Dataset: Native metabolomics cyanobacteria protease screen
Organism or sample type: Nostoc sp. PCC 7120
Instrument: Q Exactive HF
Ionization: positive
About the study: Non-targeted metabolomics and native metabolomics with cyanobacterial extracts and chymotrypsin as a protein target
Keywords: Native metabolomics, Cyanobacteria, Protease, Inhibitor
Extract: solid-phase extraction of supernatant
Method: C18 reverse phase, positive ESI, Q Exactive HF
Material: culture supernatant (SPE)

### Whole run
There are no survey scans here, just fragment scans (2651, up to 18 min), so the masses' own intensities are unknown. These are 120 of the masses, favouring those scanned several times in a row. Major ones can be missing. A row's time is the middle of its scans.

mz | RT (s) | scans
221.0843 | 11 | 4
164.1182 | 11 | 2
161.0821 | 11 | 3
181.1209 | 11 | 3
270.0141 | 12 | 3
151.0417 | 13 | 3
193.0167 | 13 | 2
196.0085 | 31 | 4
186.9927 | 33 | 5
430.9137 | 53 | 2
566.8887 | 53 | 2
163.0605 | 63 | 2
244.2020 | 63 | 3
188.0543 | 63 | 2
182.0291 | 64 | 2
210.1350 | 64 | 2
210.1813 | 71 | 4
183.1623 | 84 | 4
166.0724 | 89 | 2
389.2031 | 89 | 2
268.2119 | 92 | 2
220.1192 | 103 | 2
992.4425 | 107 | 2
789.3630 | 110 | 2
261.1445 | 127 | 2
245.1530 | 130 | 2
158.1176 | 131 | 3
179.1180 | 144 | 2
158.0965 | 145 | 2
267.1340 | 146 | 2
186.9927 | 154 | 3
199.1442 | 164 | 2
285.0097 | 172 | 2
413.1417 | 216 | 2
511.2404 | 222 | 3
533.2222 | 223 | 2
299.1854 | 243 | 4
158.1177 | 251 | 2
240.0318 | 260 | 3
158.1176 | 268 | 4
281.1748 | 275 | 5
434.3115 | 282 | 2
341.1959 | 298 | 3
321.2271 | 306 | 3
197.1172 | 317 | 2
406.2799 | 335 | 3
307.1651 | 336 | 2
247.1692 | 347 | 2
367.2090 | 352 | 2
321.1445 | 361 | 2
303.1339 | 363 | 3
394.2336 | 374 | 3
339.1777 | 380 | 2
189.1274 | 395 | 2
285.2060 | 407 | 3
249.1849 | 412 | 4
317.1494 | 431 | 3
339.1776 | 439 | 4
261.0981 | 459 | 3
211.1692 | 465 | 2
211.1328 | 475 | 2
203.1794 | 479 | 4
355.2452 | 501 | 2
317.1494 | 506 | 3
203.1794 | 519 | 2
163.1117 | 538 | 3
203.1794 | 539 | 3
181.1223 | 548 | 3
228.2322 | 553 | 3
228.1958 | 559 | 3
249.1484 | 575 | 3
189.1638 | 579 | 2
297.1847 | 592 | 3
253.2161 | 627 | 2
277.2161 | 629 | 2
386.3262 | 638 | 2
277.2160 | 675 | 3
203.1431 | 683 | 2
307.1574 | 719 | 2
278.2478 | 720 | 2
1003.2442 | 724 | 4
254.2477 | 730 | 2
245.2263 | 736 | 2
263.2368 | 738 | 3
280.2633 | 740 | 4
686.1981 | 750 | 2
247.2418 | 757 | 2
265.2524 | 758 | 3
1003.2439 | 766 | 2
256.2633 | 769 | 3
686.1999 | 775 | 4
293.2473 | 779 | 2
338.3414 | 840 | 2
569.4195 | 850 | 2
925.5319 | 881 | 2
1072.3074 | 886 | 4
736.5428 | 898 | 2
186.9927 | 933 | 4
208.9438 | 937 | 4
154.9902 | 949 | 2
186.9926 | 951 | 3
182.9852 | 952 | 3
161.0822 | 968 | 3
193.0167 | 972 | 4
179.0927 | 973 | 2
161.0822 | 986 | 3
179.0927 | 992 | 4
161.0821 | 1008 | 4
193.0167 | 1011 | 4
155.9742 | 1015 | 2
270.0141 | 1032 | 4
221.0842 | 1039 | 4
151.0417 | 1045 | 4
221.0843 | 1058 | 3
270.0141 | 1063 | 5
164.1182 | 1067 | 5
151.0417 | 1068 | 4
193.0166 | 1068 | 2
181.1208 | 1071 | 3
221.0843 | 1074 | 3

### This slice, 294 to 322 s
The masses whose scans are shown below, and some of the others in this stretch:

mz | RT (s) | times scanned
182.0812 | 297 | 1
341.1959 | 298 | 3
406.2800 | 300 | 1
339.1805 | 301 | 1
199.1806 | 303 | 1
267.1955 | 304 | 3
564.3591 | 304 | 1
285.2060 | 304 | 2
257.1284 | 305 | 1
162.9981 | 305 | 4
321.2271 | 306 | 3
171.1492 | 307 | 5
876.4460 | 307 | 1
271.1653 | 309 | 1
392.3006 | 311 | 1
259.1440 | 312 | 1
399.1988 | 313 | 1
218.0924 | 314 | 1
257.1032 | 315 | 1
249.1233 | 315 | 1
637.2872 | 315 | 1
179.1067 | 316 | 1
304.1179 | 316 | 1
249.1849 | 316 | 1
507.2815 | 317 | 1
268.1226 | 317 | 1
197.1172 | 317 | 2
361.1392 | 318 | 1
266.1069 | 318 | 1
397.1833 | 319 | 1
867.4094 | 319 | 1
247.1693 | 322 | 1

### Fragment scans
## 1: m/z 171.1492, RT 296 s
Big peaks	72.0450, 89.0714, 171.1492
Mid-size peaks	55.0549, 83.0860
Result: Ion C9H19N2O+, likely [M+H]+ of C9H18N2O; structure open.
Peak assignments: m/z 55.0549 C4H7+; m/z 72.0450 C3H6NO+; m/z 83.0860 C6H11+; m/z 89.0714 C3H9N2O+; m/z 171.1492 C9H19N2O+ precursor
Structure candidates for C9H18N2O [M+H]+, most likely first: 3-Cyclohexyl-1,1-dimethylurea, CN(C)C(=O)NC1CCCCC1: 0.28; other: 0.72

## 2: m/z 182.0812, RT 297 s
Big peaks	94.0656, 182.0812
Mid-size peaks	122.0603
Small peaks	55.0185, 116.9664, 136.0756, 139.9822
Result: Ion C9H12NO3+, likely [M+H]+ of C9H11NO3; structure open.
Peak assignments: m/z 55.0185 C3H3O+; m/z 94.0656 C6H8N+; m/z 122.0603 C7H8NO+; m/z 136.0756 C8H10NO+; m/z 182.0812 C9H12NO3+ precursor
Structure candidates for C9H11NO3 [M+H]+, most likely first: 3-(5-formyl-4-methyl-1H-pyrrol-3-yl)propanoic acid, Cc1c(CCC(=O)O)c[nH]c1C=O: 0.14; 3-(2-formyl-4-methyl-1H-pyrrol-3-yl)propanoic acid, Cc1c[nH]c(C=O)c1CCC(=O)O: 0.14; other: 0.72

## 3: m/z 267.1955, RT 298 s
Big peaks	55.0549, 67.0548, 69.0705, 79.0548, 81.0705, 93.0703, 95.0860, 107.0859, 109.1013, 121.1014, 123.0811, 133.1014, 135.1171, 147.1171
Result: Ion formula C16H27O3+; adduct and structure open.
Peak assignments: m/z 55.0549 C4H7+; m/z 67.0548 C5H7+; m/z 69.0705 C5H9+; m/z 79.0548 C6H7+; m/z 81.0705 C6H9+; m/z 93.0703 C7H9+; m/z 95.0860 C7H11+; m/z 107.0859 C8H11+; m/z 109.1013 C8H13+; m/z 121.1014 C9H13+; m/z 123.0811 C8H11O+; m/z 133.1014 C10H13+; m/z 135.1171 C10H15+; m/z 147.1171 C11H15+

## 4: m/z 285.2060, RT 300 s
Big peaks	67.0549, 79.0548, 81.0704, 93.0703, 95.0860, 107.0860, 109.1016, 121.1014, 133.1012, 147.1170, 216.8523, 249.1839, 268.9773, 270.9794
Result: Ion formula C16H29O4+; adduct and structure open. This scan alone may not settle the call.
Peak assignments: m/z 67.0549 C5H7+; m/z 79.0548 C6H7+; m/z 81.0704 C6H9+; m/z 93.0703 C7H9+; m/z 95.0860 C7H11+; m/z 107.0860 C8H11+; m/z 109.1016 C8H13+; m/z 121.1014 C9H13+; m/z 133.1012 C10H13+; m/z 147.1170 C11H15+

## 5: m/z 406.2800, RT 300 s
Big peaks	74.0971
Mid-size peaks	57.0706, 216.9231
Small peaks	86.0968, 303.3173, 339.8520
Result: Low-mass fragments fit 86.0968 C5H12N+, 74.0971 C4H12N+. Ranked ion formulas (unconfirmed): C20H40NO7+, score 0.32. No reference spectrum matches.

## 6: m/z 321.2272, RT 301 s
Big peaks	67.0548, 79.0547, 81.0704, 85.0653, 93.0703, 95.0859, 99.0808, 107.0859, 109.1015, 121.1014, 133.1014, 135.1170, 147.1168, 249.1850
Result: Ion C16H33O6+, likely [M+H]+ of C16H32O6; structure open.
Peak assignments: m/z 67.0548 C5H7+; m/z 79.0547 C6H7+; m/z 81.0704 C6H9+; m/z 85.0653 C5H9O+; m/z 93.0703 C7H9+; m/z 95.0859 C7H11+; m/z 99.0808 C6H11O+; m/z 107.0859 C8H11+; m/z 109.1015 C8H13+; m/z 121.1014 C9H13+; m/z 133.1014 C10H13+; m/z 135.1170 C10H15+; m/z 147.1168 C11H15+; m/z 249.1850 C16H25O2+

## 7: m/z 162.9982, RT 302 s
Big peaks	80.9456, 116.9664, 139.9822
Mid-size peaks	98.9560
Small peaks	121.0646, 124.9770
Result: Reads as inorganic or metal-containing ion.

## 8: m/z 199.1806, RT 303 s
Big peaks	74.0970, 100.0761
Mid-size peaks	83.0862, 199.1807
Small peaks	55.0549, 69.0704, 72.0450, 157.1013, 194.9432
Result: Ion C11H23N2O+, likely [M+H]+ of C11H22N2O; structure open. Likely class: Organic carbonic acids and derivatives.
Peak assignments: m/z 55.0549 C4H7+; m/z 69.0704 C5H9+; m/z 72.0450 C3H6NO+; m/z 74.0970 C4H12N+; m/z 83.0862 C6H11+; m/z 100.0761 C5H10NO+; m/z 199.1807 C11H23N2O+ precursor
Structure candidates for C11H22N2O [M+H]+, most likely first: 3-cyclohexyl-1,1-diethylurea, CCN(CC)C(=O)NC1CCCCC1: 0.20; other: 0.80

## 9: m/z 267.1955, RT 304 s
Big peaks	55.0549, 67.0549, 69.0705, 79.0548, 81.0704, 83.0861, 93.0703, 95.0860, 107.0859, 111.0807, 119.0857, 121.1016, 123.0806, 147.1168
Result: Ion formula C16H27O3+; adduct and structure open.
Peak assignments: m/z 55.0549 C4H7+; m/z 67.0549 C5H7+; m/z 69.0705 C5H9+; m/z 79.0548 C6H7+; m/z 81.0704 C6H9+; m/z 83.0861 C6H11+; m/z 93.0703 C7H9+; m/z 95.0860 C7H11+; m/z 107.0859 C8H11+; m/z 111.0807 C7H11O+; m/z 119.0857 C9H11+; m/z 121.1016 C9H13+; m/z 123.0806 C8H11O+; m/z 147.1168 C11H15+

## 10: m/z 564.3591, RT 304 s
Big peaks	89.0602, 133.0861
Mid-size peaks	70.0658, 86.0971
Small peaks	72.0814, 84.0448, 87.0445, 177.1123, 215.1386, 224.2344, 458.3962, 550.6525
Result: Likely dodecaethylene glycol, OCCOCCOCCOCCOCCOCCOCCOCCOCCOCCOCCOCCO (C24H50O13, [M+NH4]+). Likely class: Organooxygen compounds.
Peak assignments: m/z 87.0445 C4H7O2+; m/z 89.0602 C4H9O2+ (*CCOCCO); m/z 133.0861 C6H13O3+ (*CCOCCOCCO); m/z 177.1123 C8H17O4+ (*CCOCCOCCOCCO)
Structure candidates for C24H50O13 [M+NH4]+, most likely first: dodecaethylene glycol, OCCOCCOCCOCCOCCOCCOCCOCCOCCOCCOCCOCCO: 0.78; other: 0.22

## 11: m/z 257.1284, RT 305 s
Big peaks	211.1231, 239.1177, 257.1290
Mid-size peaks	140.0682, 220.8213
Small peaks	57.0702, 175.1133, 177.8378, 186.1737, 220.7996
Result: Ion formula C15H17N2O2+; adduct and structure open.
Peak assignments: m/z 57.0702 C4H9+; m/z 211.1231 C14H15N2+; m/z 239.1177 C15H15N2O+; m/z 257.1290 C15H17N2O2+ precursor

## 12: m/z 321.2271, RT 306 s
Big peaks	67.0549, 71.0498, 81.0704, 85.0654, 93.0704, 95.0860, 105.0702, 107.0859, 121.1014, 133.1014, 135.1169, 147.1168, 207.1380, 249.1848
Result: Ion C16H33O6+, likely [M+H]+ of C16H32O6; structure open.
Peak assignments: m/z 67.0549 C5H7+; m/z 71.0498 C4H7O+; m/z 81.0704 C6H9+; m/z 85.0654 C5H9O+; m/z 93.0704 C7H9+; m/z 95.0860 C7H11+; m/z 105.0702 C8H9+; m/z 107.0859 C8H11+; m/z 121.1014 C9H13+; m/z 133.1014 C10H13+; m/z 135.1169 C10H15+; m/z 147.1168 C11H15+; m/z 207.1380 C13H19O2+; m/z 249.1848 C16H25O2+

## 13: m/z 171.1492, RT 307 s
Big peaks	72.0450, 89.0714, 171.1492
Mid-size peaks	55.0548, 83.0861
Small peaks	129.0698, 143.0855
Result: Ion C9H19N2O+, likely [M+H]+ of C9H18N2O; structure open.
Peak assignments: m/z 55.0548 C4H7+; m/z 72.0450 C3H6NO+; m/z 83.0861 C6H11+; m/z 89.0714 C3H9N2O+; m/z 171.1492 C9H19N2O+ precursor
Structure candidates for C9H18N2O [M+H]+, most likely first: 3-Cyclohexyl-1,1-dimethylurea, CN(C)C(=O)NC1CCCCC1: 0.28; other: 0.72

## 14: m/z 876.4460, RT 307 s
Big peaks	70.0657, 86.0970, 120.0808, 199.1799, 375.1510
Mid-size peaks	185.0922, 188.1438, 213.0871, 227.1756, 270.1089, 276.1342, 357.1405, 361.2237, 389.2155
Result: Low-mass fragments fit 120.0808 C8H10N+, 86.0970 C5H12N+, 70.0657 C4H8N+. Often a marker: 120.0808 (phenylalanine immonium), 86.0970 (leucine or isoleucine immonium), 70.0657 (proline immonium); isomers are possible. No formula scored well. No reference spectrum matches.

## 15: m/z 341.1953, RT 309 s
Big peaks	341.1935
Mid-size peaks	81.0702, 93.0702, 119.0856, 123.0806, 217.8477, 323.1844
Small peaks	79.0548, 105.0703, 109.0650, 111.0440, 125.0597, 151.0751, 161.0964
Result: Mass differences fit H2O to 323.1844. Low-mass fragments fit 125.0597 C7H9O2+, 123.0806 C8H11O+, 119.0856 C9H11+, 111.0440 C6H7O2+, 109.0650 C7H9O+, 105.0703 C8H9+, 93.0702 C7H9+, 81.0702 C6H9+, 79.0548 C6H7+. No formula scored well. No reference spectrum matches.

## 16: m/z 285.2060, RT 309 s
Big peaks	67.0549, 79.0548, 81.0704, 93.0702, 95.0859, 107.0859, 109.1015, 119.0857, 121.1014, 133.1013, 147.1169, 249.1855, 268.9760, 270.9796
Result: Appears at about the same time as scan 6, and the two masses fit one molecule, C16H32O6, as [M+H]+ there and [M+H-2H2O]+ here. That would make the ion C16H29O4+.
Peak assignments: m/z 67.0549 C5H7+; m/z 79.0548 C6H7+; m/z 81.0704 C6H9+; m/z 93.0702 C7H9+; m/z 95.0859 C7H11+; m/z 107.0859 C8H11+; m/z 109.1015 C8H13+; m/z 119.0857 C9H11+; m/z 121.1014 C9H13+; m/z 133.1013 C10H13+; m/z 147.1169 C11H15+; m/z 249.1855 C16H25O2+

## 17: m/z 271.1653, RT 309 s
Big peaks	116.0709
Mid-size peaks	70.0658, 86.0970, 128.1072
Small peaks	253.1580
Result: Ion C13H23N2O4+, likely [M+H]+ of C13H22N2O4; structure open. Likely class: Carboxylic acids and derivatives.
Peak assignments: m/z 70.0658 C4H8N+; m/z 86.0970 C5H12N+; m/z 116.0709 C5H10NO2+; m/z 128.1072 C7H14NO+
Structure candidates for C13H22N2O4 [M+H]+, most likely first: CC(=O)NC(CC(C)C)C(=O)N1CCCC1C(=O)O: 0.10; CCC(C)C(NC(C)=O)C(=O)N1CCCC1C(=O)O (in silico): 0.07; other: 0.83

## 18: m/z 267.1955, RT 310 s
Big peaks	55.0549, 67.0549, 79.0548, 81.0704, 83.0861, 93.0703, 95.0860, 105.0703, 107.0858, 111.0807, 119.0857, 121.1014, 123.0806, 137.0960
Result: Ion formula C16H27O3+; adduct and structure open.
Peak assignments: m/z 55.0549 C4H7+; m/z 67.0549 C5H7+; m/z 79.0548 C6H7+; m/z 81.0704 C6H9+; m/z 83.0861 C6H11+; m/z 93.0703 C7H9+; m/z 95.0860 C7H11+; m/z 105.0703 C8H9+; m/z 107.0858 C8H11+; m/z 111.0807 C7H11O+; m/z 119.0857 C9H11+; m/z 121.1014 C9H13+; m/z 123.0806 C8H11O+; m/z 137.0960 C9H13O+

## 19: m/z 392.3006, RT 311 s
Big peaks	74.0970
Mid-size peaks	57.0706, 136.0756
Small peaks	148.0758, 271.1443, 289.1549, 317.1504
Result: Best ion formula, uncertain: C20H42NO6+.
Peak assignments: m/z 57.0706 C4H9+; m/z 74.0970 C4H12N+; m/z 136.0756 C8H10NO+

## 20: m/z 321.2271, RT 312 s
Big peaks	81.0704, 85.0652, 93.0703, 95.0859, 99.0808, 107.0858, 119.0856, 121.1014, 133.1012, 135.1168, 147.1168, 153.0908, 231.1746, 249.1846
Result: Ion C16H33O6+, likely [M+H]+ of C16H32O6; structure open.
Peak assignments: m/z 81.0704 C6H9+; m/z 85.0652 C5H9O+; m/z 93.0703 C7H9+; m/z 95.0859 C7H11+; m/z 99.0808 C6H11O+; m/z 107.0858 C8H11+; m/z 119.0856 C9H11+; m/z 121.1014 C9H13+; m/z 133.1012 C10H13+; m/z 135.1168 C10H15+; m/z 147.1168 C11H15+; m/z 153.0908 C9H13O2+; m/z 231.1746 C16H23O+; m/z 249.1846 C16H25O2+

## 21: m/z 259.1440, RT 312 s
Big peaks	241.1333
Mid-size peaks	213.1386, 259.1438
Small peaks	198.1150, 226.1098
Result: Ion C15H19N2O2+, likely [M+H]+ of C15H18N2O2; structure open.
Peak assignments: m/z 213.1386 C14H17N2+; m/z 241.1333 C15H17N2O+; m/z 259.1438 C15H19N2O2+ precursor

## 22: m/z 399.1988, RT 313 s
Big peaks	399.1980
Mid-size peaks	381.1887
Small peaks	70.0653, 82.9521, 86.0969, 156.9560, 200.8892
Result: Mass differences fit H2O to 381.1887. Ranked ion formulas (unconfirmed): C22H25F2N4O+, score 0.83. Top candidate: [M+H]+ of C22H24F2N4O. Assuming C22H25F2N4O+: assigned product ions: 381.1887 C22H23F2N4+, 86.0969 C5H12N+, 70.0653 C4H8N+. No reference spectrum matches.

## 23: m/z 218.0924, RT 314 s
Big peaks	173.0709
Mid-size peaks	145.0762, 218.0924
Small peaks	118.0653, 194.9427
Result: Ion C11H12N3O2+, likely [M+H]+ of C11H11N3O2; structure open.
Peak assignments: m/z 145.0762 C9H9N2+; m/z 173.0709 C10H9N2O+; m/z 218.0924 C11H12N3O2+ precursor

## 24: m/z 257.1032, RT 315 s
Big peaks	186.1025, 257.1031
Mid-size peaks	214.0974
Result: Likely Lumiflavin, Cc1cc2nc3c(O)nc(=O)nc-3n(C)c2cc1C (C13H12N4O2, [M+H]+). Likely class: Pteridines and derivatives.
Peak assignments: m/z 186.1025 C11H12N3+; m/z 214.0974 C12H12N3O+; m/z 257.1031 C13H13N4O2+ precursor
Structure candidates for C13H12N4O2 [M+H]+, most likely first: Lumiflavin, Cc1cc2nc3c(O)nc(=O)nc-3n(C)c2cc1C: 0.82; other: 0.18

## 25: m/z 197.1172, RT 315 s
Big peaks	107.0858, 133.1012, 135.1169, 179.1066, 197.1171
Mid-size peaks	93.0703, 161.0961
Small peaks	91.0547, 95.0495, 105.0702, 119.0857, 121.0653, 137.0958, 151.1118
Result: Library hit: Loliolide; C11H16O3; [M+H]+; C1(O)CC(C)(C)C2=CC(=O)OC2(C)C1. Compound class: Organoheterocyclic compounds > Benzofurans.
Peak assignments: m/z 91.0547 C7H7+; m/z 93.0703 C7H9+; m/z 95.0495 C6H7O+; m/z 105.0702 C8H9+; m/z 107.0858 C8H11+; m/z 119.0857 C9H11+; m/z 121.0653 C8H9O+; m/z 133.1012 C10H13+; m/z 135.1169 C10H15+; m/z 137.0958 C9H13O+; m/z 151.1118 C10H15O+; m/z 161.0961 C11H13O+; m/z 179.1066 C11H15O2+; m/z 197.1171 C11H17O3+ precursor

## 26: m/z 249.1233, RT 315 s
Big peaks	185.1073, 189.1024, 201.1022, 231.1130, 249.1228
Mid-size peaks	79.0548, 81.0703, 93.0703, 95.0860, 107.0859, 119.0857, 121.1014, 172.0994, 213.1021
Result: Best ion formula, uncertain: C13H17N2O3+.
Peak assignments: m/z 79.0548 C6H7+; m/z 81.0703 C6H9+; m/z 93.0703 C7H9+; m/z 95.0860 C7H11+; m/z 107.0859 C8H11+; m/z 119.0857 C9H11+; m/z 121.1014 C9H13+; m/z 172.0994 C11H12N2+•; m/z 185.1073 C12H13N2+; m/z 189.1024 C11H13N2O+; m/z 201.1022 C12H13N2O+; m/z 213.1021 C13H13N2O+; m/z 231.1130 C13H15N2O2+; m/z 249.1228 C13H17N2O3+ precursor

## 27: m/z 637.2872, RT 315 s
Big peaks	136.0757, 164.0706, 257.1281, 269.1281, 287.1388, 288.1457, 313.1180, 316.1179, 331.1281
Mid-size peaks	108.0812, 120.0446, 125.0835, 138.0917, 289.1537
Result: Low-mass fragments fit 138.0917 C8H12NO+, 136.0757 C8H10NO+, 108.0812 C7H10N+. Often a marker: 136.0757 (tyrosine immonium); isomers are possible. No formula scored well. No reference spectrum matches.

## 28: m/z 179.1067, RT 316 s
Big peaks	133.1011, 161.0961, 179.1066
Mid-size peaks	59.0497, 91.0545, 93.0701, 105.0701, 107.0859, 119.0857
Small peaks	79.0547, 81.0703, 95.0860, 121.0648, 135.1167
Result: Comes out with scan 25, and together they fit one molecule, C11H16O3, as [M+H]+ there and [M+H-H2O]+ here. The ion is then C11H15O2+.
Peak assignments: m/z 59.0497 C3H7O+; m/z 79.0547 C6H7+; m/z 81.0703 C6H9+; m/z 91.0545 C7H7+; m/z 93.0701 C7H9+; m/z 95.0860 C7H11+; m/z 105.0701 C8H9+; m/z 107.0859 C8H11+; m/z 119.0857 C9H11+; m/z 121.0648 C8H9O+; m/z 133.1011 C10H13+; m/z 135.1167 C10H15+; m/z 161.0961 C11H13O+; m/z 179.1066 C11H15O2+ precursor

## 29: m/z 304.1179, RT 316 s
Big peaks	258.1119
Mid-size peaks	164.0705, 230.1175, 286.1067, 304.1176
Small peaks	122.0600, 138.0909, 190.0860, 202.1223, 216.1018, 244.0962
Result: Ion C16H18NO5+, likely [M+H]+ of C16H17NO5; structure open.

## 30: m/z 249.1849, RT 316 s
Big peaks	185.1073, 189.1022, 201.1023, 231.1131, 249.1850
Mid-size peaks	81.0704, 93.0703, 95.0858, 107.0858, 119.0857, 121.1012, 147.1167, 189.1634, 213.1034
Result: Ion formula C16H25O2+; adduct and structure open.
Peak assignments: m/z 81.0704 C6H9+; m/z 93.0703 C7H9+; m/z 95.0858 C7H11+; m/z 107.0858 C8H11+; m/z 119.0857 C9H11+; m/z 121.1012 C9H13+; m/z 147.1167 C11H15+; m/z 189.1634 C14H21+; m/z 249.1850 C16H25O2+ precursor

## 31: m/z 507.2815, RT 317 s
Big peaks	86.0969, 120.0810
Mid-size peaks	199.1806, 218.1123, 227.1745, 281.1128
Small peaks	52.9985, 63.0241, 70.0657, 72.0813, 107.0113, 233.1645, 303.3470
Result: Ion C25H39N4O7+, likely [M+H]+ of C25H38N4O7; structure open. Likely class: Polypeptides.
Peak assignments: m/z 70.0657 C4H8N+; m/z 72.0813 C4H10N+; m/z 86.0969 C5H12N+; m/z 120.0810 C8H10N+; m/z 199.1806 C11H23N2O+; m/z 233.1645 C14H21N2O+

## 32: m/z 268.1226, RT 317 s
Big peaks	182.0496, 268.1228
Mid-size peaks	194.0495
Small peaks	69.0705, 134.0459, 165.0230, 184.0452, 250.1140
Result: Ion C11H18N5OS+, likely [M+H]+ of C11H17N5OS; structure open.
Peak assignments: m/z 69.0705 C5H9+; m/z 134.0459 C5H4N5+; m/z 165.0230 C6H5N4S+; m/z 182.0496 C6H8N5S+; m/z 194.0495 C7H8N5S+; m/z 268.1228 C11H18N5OS+ precursor

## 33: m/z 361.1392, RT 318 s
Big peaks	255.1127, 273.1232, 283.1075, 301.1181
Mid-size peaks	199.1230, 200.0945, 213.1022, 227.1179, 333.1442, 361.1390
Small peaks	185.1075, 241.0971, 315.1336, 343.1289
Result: Ion C18H21N2O6+, likely [M+H]+ of C18H20N2O6; structure open.
Peak assignments: m/z 185.1075 C12H13N2+; m/z 199.1230 C13H15N2+; m/z 200.0945 C12H12N2O+•; m/z 213.1022 C13H13N2O+; m/z 227.1179 C14H15N2O+; m/z 241.0971 C14H13N2O2+; m/z 255.1127 C15H15N2O2+; m/z 273.1232 C15H17N2O3+; m/z 283.1075 C16H15N2O3+; m/z 301.1181 C16H17N2O4+; m/z 343.1289 C18H19N2O5+; m/z 361.1390 C18H21N2O6+ precursor
Structure candidates for C18H20N2O6 [M+H]+, most likely first: CC1=C(CCC(=O)O)C(=Cc2[nH]c(C=O)c(C)c2CCC(=O)O)NC1=O (in silico): 0.09; Cc1c(-c2[nH]c(C=O)c(CCC(=O)O)c2C)[nH]c(C=O)c1CCC(=O)O (in silico): 0.03; Cc1c(C=O)[nH]c(-c2[nH]c(C=O)c(C)c2CCC(=O)O)c1CCC(=O)O (in silico): 0.03; other: 0.85

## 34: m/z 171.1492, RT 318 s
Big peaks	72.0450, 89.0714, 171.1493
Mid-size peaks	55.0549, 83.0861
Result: Ion C9H19N2O+, likely [M+H]+ of C9H18N2O; structure open.
Peak assignments: m/z 55.0549 C4H7+; m/z 72.0450 C3H6NO+; m/z 83.0861 C6H11+; m/z 89.0714 C3H9N2O+; m/z 171.1493 C9H19N2O+ precursor
Structure candidates for C9H18N2O [M+H]+, most likely first: 3-Cyclohexyl-1,1-dimethylurea, CN(C)C(=O)NC1CCCCC1: 0.28; other: 0.72

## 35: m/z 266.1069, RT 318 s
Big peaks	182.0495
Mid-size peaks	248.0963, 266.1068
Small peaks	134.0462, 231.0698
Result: Likely CSc1nc(NCC=C(C)CO)c2[nH]cnc2n1 (C11H15N5OS, [M+H]+). Likely class: Imidazopyrimidines.
Peak assignments: m/z 182.0495 C6H8N5S+ (*Nc1nc(SC)nc2nc[nH]c12); m/z 231.0698 C11H11N4S+; m/z 248.0963 C11H14N5S+; m/z 266.1068 C11H16N5OS+ precursor
Structure candidates for C11H15N5OS [M+H]+, most likely first: CSc1nc(NCC=C(C)CO)c2[nH]cnc2n1: 0.80; other: 0.20

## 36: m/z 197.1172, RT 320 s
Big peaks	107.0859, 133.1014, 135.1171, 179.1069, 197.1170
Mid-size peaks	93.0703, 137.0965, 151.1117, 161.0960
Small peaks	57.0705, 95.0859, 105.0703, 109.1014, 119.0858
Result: C11H16O3, seen as [M+H]+. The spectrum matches Loliolide, CC1(C)CC(O)CC2(C)OC(=O)C=C12 (MSI level 2). (Benzofurans).
Peak assignments: m/z 93.0703 C7H9+; m/z 95.0859 C7H11+; m/z 105.0703 C8H9+; m/z 107.0859 C8H11+; m/z 109.1014 C8H13+; m/z 119.0858 C9H11+; m/z 133.1014 C10H13+; m/z 135.1171 C10H15+; m/z 137.0965 C9H13O+; m/z 151.1117 C10H15O+; m/z 161.0960 C11H13O+; m/z 179.1069 C11H15O2+; m/z 197.1170 C11H17O3+ precursor

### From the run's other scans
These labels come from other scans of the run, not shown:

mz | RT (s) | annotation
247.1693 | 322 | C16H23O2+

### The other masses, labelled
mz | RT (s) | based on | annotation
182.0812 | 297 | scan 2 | probably C9H11NO3 [M+H]+
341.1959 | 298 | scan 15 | unknown
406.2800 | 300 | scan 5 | unknown
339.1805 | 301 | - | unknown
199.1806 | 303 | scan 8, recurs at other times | probably C11H22N2O [M+H]+ (perhaps background, or a peak's tail)
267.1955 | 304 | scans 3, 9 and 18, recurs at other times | C16H27O3+ (perhaps background, or a peak's tail)
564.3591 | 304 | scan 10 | likely dodecaethylene glycol, C24H50O13 [M+NH4]+, usually a lab contaminant
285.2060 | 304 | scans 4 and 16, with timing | probably [M+H-2H2O]+ of the molecule that gives 321.2271 (C16H32O6)
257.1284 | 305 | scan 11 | C15H17N2O2+
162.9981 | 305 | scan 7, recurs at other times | probably an inorganic or metal-containing ion (perhaps background, or a peak's tail)
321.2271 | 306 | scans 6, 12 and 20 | probably C16H32O6 [M+H]+
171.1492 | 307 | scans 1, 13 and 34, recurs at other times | probably C9H18N2O [M+H]+ (perhaps background, or a peak's tail)
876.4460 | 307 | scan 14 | unknown
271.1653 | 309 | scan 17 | probably C13H22N2O4 [M+H]+
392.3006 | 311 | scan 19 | tentatively C20H42NO6+
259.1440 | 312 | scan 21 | probably C15H18N2O2 [M+H]+
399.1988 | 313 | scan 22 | unknown
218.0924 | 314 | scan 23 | probably C11H11N3O2 [M+H]+
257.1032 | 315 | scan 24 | likely Lumiflavin, C13H12N4O2 [M+H]+
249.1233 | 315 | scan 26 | tentatively C13H17N2O3+
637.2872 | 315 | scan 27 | unknown
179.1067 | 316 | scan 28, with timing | probably [M+H-H2O]+ of the molecule that gives 197.1172 (putatively Loliolide)
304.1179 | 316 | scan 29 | probably C16H17NO5 [M+H]+
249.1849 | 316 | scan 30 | C16H25O2+
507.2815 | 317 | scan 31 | probably C25H38N4O7 [M+H]+
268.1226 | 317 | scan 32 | probably C11H17N5OS [M+H]+
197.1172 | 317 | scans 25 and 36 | putatively Loliolide, C11H16O3 [M+H]+
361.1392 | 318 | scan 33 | probably C18H20N2O6 [M+H]+
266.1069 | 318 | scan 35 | likely CSc1nc(NCC=C(C)CO)c2[nH]cnc2n1, C11H15N5OS [M+H]+
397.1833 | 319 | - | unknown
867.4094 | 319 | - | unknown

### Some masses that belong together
- At 306 s, 2 masses probably come from one molecule, C16H32O6: 321.2271 [M+H]+ and 285.2060 [M+H-2H2O]+.
- At 317 s, 2 masses probably come from one molecule, putatively Loliolide (C11H16O3): 197.1172 [M+H]+ and 179.1067 [M+H-H2O]+.